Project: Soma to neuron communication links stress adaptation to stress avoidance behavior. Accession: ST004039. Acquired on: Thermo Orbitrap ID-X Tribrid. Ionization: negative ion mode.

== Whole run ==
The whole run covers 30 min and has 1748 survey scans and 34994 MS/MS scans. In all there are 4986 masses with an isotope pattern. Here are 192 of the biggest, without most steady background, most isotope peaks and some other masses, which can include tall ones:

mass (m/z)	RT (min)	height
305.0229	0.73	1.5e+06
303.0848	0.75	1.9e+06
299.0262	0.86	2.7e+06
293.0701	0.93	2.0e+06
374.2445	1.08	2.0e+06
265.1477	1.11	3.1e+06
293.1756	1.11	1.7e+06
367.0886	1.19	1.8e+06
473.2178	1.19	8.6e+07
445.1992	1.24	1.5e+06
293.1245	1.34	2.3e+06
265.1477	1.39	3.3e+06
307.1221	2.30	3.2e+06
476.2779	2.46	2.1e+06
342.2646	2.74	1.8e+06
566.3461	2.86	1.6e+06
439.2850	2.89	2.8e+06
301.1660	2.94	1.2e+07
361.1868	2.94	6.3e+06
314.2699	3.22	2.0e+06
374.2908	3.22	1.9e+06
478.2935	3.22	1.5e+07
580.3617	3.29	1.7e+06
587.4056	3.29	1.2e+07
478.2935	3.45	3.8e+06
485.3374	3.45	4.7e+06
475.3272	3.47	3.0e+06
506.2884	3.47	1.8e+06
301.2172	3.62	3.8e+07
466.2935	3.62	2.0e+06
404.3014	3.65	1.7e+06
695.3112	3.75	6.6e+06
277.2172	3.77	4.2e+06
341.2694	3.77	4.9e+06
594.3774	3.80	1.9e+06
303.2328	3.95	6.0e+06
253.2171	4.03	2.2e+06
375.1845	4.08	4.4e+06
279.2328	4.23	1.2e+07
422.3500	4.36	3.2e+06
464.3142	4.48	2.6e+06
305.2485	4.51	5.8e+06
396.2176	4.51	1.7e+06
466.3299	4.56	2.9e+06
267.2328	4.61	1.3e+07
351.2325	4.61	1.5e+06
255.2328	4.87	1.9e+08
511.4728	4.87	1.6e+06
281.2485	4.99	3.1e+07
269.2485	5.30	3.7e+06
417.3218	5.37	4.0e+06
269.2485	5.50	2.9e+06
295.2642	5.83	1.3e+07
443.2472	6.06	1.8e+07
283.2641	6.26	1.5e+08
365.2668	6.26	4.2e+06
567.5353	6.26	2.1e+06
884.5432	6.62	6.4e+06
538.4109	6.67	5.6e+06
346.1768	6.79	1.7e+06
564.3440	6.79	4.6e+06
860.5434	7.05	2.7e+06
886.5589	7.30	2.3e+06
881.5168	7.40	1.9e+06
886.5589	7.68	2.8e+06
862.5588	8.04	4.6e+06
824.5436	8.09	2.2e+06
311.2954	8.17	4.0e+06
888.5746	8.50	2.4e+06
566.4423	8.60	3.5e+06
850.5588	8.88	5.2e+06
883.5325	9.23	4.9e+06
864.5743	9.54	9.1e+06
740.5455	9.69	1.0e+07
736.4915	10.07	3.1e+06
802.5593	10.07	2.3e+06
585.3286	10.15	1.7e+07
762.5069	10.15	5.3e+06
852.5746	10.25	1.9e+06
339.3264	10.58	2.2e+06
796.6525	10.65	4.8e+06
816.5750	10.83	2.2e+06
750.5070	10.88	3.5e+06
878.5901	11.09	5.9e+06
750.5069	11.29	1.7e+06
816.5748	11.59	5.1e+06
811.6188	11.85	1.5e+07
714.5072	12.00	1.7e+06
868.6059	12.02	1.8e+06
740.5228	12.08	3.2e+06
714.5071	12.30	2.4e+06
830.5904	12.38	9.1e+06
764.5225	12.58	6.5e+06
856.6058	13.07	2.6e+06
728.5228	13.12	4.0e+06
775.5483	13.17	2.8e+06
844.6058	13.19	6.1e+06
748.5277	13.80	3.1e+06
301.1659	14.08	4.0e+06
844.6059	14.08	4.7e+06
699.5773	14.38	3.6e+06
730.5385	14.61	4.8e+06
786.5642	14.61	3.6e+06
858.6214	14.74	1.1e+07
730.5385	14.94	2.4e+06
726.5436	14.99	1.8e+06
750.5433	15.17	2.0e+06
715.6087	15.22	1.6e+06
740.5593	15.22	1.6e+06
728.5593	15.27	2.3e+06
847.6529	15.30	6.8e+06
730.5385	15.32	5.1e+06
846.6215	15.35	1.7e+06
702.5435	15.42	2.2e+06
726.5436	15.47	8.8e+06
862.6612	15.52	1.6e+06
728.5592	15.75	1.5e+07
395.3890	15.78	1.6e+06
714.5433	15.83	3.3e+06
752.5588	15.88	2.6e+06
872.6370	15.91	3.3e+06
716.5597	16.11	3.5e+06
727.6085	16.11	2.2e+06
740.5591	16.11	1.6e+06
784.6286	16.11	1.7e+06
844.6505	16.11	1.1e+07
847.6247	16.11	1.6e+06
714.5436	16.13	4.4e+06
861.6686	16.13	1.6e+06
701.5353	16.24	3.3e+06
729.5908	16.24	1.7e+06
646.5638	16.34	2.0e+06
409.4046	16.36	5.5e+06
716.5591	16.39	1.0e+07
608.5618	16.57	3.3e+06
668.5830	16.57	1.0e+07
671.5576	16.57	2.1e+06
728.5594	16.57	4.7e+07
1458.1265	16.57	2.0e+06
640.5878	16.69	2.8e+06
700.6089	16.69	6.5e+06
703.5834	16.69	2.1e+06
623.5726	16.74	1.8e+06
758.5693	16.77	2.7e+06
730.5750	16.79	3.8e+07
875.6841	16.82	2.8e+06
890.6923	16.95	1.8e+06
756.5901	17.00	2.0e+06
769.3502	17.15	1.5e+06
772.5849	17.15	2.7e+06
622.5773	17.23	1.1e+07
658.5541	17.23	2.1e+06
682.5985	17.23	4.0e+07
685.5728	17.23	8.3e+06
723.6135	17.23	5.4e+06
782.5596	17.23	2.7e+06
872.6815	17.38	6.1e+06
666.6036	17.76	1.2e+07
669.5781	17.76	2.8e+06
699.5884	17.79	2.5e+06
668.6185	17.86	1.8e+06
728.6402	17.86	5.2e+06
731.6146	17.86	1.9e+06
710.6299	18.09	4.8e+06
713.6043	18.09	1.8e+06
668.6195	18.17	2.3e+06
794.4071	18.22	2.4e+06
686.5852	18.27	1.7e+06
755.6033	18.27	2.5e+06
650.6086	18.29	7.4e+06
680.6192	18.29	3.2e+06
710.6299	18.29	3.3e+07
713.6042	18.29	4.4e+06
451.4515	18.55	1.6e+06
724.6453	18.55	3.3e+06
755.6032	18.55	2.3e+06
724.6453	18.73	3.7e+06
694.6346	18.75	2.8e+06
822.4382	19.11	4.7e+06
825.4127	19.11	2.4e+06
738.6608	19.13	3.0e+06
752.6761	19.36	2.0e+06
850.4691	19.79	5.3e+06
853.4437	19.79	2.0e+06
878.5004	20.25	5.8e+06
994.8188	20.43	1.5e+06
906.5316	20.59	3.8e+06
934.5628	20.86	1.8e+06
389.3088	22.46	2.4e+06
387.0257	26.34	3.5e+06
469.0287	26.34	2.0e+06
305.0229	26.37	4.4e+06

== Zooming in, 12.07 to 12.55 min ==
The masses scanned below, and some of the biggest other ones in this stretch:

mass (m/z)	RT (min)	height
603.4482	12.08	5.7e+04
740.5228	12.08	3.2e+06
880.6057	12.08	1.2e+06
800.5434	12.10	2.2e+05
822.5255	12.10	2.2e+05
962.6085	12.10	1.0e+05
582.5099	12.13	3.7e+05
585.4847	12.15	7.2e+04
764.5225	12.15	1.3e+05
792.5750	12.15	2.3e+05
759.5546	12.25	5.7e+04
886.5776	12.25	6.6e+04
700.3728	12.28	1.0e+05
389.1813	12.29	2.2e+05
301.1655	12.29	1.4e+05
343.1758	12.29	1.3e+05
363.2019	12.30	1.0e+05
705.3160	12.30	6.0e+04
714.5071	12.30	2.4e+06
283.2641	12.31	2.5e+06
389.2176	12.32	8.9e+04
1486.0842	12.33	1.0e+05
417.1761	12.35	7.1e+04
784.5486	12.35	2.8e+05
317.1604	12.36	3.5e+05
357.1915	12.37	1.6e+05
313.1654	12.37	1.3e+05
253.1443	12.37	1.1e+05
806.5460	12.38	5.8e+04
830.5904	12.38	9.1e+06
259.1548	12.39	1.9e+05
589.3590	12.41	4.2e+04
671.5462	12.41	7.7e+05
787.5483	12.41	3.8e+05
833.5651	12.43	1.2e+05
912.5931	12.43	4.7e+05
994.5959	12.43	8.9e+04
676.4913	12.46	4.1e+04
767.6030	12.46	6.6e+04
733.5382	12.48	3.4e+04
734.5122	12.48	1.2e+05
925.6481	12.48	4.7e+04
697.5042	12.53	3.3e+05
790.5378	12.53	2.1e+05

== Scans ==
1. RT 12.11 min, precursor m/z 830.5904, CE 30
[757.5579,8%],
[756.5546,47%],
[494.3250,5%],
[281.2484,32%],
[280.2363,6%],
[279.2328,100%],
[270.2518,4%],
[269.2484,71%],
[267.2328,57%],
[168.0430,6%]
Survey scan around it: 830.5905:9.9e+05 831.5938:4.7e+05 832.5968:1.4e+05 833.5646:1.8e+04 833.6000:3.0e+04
PC 35:2, C43H82NO8P, [M+CH3COO]-; phosphatidylcholine by its class-specific fragments. Sum composition; the individual chains are not resolved.
Peak formulas, by exact mass: 756.5546 C42H79NO8P- (loss of C3H6O2); 494.3250 C24H49NO7P-; 281.2484 C18H33O2-; 279.2328 C18H31O2-; 269.2484 C17H33O2-; 267.2328 C17H31O2-; 168.0430 C4H11NO4P-

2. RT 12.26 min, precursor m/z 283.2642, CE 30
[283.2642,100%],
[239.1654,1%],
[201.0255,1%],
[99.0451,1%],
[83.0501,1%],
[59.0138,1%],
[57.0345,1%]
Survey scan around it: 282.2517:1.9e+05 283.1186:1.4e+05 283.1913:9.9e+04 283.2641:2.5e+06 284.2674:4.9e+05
The ion is C18H35O2-. Likely class: Fatty Acyls. May be an in-source fragment.
Peak formulas, by exact mass: 283.2642 precursor; 99.0451 C5H7O2-; 83.0501 C5H7O-; 59.0138 C2H3O2-; 57.0345 C3H5O-

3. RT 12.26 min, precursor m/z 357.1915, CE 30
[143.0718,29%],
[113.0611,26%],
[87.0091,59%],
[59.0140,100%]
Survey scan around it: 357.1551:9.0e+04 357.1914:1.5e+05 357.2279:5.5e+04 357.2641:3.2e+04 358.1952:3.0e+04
The ion is C18H29O7-.
Peak formulas, by exact mass: 143.0718 C7H11O3-; 113.0611 C6H9O2-; 87.0091 C3H3O3-; 59.0140 C2H3O2-

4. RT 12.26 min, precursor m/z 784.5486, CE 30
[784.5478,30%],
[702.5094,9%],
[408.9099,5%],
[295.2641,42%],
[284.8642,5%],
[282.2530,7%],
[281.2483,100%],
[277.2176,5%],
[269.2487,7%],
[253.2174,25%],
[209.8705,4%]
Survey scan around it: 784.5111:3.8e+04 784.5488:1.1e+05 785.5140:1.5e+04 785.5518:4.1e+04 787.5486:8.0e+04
A weak lead: PS O-37:3, C43H80NO9P, [M-H]-.
Peak formulas, by exact mass: 784.5478 precursor; 702.5094 C38H73NO8P- (loss of C5H6O); 295.2641 C19H35O2-; 281.2483 C18H33O2-; 277.2176 C18H29O2-; 269.2487 C17H33O2-; 253.2174 C16H29O2-

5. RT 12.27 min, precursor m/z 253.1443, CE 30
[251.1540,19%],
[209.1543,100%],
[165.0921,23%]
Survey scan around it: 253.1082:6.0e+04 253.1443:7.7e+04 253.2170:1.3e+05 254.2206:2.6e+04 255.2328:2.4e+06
Ion C14H21O4-, likely [M-H]- of C14H22O4; structure open.
Peak formulas, by exact mass: 209.1543 C13H21O2- (loss of CO2); 165.0921 C10H13O2- (loss of C4H8O2)

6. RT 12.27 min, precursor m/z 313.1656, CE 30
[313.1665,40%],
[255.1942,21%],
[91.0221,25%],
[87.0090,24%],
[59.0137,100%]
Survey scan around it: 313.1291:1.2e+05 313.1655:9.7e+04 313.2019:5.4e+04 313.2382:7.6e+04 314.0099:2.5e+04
Tentative composition C16H25O6-. This scan alone may not settle the call. The spectrum may be mixed.
Peak formulas, by exact mass: 313.1665 precursor; 87.0090 C3H3O3-; 59.0137 C2H3O2-

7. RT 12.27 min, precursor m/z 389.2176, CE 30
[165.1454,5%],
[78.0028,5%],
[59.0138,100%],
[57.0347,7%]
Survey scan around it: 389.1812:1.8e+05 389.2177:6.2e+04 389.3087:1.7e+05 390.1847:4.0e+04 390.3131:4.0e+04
Tentative composition C19H33O8-. The spectrum may be mixed.
Peak formulas, by exact mass: 59.0138 C2H3O2-; 57.0347 C3H5O-

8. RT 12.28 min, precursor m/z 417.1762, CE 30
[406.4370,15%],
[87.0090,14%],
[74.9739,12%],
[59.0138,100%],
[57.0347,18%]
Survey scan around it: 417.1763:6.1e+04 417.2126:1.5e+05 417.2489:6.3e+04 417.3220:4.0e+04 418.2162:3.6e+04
The ion is C19H29O10-.
Peak formulas, by exact mass: 87.0090 C3H3O3-; 59.0138 C2H3O2-; 57.0347 C3H5O-

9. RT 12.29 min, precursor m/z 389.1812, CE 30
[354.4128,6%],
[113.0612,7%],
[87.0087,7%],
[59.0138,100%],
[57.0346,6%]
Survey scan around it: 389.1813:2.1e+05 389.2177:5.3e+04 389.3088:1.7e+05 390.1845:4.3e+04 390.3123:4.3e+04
The ion is C18H29O9-.
Peak formulas, by exact mass: 113.0612 C6H9O2-; 87.0087 C3H3O3-; 59.0138 C2H3O2-; 57.0346 C3H5O-

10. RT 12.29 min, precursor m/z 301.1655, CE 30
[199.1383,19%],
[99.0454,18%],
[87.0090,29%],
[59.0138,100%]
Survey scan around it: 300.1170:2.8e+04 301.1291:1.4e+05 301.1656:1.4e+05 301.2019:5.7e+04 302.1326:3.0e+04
The ion is C15H25O6-.
Peak formulas, by exact mass: 99.0454 C5H7O2-; 87.0090 C3H3O3-; 59.0138 C2H3O2-

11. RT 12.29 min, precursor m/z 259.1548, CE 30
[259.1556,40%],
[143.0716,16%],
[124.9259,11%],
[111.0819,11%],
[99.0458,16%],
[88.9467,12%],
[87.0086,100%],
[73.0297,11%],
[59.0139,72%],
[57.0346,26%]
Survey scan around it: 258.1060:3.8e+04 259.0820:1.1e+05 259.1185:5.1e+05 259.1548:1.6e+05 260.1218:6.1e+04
The ion is C13H23O5-.
Peak formulas, by exact mass: 259.1556 precursor; 143.0716 C7H11O3-; 111.0819 C7H11O-; 99.0458 C5H7O2-; 87.0086 C3H3O3-; 73.0297 C3H5O2-; 59.0139 C2H3O2-; 57.0346 C3H5O-

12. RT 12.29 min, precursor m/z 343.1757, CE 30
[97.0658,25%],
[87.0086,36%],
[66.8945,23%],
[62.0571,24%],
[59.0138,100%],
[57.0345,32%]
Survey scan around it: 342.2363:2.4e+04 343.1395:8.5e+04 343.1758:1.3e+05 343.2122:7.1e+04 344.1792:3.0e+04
The ion is C17H27O7-.
Peak formulas, by exact mass: 97.0658 C6H9O-; 87.0086 C3H3O3-; 59.0138 C2H3O2-; 57.0345 C3H5O-

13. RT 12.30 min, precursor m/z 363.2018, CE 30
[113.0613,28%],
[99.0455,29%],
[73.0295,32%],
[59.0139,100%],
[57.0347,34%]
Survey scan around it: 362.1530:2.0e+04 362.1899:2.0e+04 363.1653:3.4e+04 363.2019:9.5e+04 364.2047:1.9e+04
The ion is C17H31O8-.
Peak formulas, by exact mass: 113.0613 C6H9O2-; 99.0455 C5H7O2-; 73.0295 C3H5O2-; 59.0139 C2H3O2-; 57.0347 C3H5O-

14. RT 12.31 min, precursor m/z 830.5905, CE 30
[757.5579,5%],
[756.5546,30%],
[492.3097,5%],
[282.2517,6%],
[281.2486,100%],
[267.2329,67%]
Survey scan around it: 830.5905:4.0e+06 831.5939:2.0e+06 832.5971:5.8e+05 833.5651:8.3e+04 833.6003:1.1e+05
Level 3: PC 17:1_18:1 | C43H82NO8P | [M+CH3COO]-. Double-bond positions are not determined.
Peak formulas, by exact mass: 756.5546 C42H79NO8P- (loss of C3H6O2); 492.3097 C24H47NO7P-; 281.2486 C18H33O2-; 267.2329 C17H31O2-

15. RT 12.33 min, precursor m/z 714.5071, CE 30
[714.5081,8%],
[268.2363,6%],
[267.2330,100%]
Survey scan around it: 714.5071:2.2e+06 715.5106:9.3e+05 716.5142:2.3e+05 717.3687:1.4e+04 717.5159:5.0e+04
phosphatidylethanolamine; PE 17:1_17:1; C39H74NO8P; [M-H]-.
Peak formulas, by exact mass: 714.5081 precursor; 267.2330 C17H31O2-

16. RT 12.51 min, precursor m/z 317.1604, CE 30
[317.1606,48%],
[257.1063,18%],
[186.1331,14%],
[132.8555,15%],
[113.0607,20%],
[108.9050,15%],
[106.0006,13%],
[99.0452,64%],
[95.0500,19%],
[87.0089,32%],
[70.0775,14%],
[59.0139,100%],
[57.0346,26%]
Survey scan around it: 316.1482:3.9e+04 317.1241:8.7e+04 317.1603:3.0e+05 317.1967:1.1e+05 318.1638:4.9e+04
Tentative composition C15H25O7-.
Peak formulas, by exact mass: 317.1606 precursor; 113.0607 C6H9O2-; 99.0452 C5H7O2-; 95.0500 C6H7O-; 87.0089 C3H3O3-; 59.0139 C2H3O2-; 57.0346 C3H5O-

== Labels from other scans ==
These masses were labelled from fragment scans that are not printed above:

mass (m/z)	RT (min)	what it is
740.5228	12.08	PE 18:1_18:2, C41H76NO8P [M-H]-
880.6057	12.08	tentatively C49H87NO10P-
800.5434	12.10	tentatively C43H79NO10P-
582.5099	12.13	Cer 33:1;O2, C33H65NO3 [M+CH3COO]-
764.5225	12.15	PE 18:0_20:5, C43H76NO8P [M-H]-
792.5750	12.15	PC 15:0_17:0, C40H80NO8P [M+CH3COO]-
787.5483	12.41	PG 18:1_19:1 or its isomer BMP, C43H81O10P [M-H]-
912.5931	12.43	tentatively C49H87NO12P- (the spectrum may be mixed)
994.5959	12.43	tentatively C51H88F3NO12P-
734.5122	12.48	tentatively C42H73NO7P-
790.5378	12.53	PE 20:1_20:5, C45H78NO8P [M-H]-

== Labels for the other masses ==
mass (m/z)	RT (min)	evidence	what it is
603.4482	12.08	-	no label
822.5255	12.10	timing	probably [M-H+CH3COONa]- of the molecule that gives 740.5228 (PE 18:1_18:2)
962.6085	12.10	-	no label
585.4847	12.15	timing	probably [M+NO3]- of the molecule that gives 582.5099 (Cer 33:1;O2)
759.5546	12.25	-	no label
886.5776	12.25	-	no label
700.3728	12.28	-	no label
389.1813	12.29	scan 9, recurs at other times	C18H29O9- (perhaps background, or a peak's tail)
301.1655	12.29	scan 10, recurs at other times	C15H25O6- (perhaps background, or a peak's tail)
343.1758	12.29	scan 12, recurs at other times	C17H27O7- (perhaps background, or a peak's tail)
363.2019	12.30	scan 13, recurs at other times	C17H31O8- (perhaps background, or a peak's tail)
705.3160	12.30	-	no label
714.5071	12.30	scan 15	PE 17:1_17:1, C39H74NO8P [M-H]-
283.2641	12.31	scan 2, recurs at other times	C18H35O2- (perhaps background, or a peak's tail)
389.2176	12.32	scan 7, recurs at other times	tentatively C19H33O8- (the spectrum may be mixed) (perhaps background, or a peak's tail)
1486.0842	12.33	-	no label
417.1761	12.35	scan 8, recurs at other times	C19H29O10- (perhaps background, or a peak's tail)
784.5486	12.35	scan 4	tentatively PS O-37:3, C43H80NO9P [M-H]-
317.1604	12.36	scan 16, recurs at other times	tentatively C15H25O7- (perhaps background, or a peak's tail)
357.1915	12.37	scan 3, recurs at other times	C18H29O7- (perhaps background, or a peak's tail)
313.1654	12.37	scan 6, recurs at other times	tentatively C16H25O6- (the spectrum may be mixed) (perhaps background, or a peak's tail)
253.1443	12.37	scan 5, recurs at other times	probably C14H22O4 [M-H]- (perhaps background, or a peak's tail)
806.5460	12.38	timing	probably [M+Cl]- of the molecule that gives 830.5904 (PC 35:2)
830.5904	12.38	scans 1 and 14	PC 35:2, C43H82NO8P [M+CH3COO]-
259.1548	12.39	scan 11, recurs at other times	C13H23O5- (perhaps background, or a peak's tail)
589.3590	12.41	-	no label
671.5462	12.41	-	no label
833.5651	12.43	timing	probably [M+NO3]- of the molecule that gives 830.5904 (PC 35:2)
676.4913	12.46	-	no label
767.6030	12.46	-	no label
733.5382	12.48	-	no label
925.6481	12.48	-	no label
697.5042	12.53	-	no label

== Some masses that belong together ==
- At 12.08 min, 2 masses probably come from one molecule, PE 18:1_18:2 (C41H76NO8P): 740.5228 [M-H]- and 822.5255 [M-H+CH3COONa]-.
- At 12.13 min, 2 masses probably come from one molecule, Cer 33:1;O2 (C33H65NO3): 582.5099 [M+CH3COO]- and 585.4847 [M+NO3]-.
- At 12.38 min, 3 masses probably come from one molecule, PC 35:2 (C43H82NO8P): 830.5904 [M+CH3COO]-, 806.5460 [M+Cl]- and 833.5651 [M+NO3]-.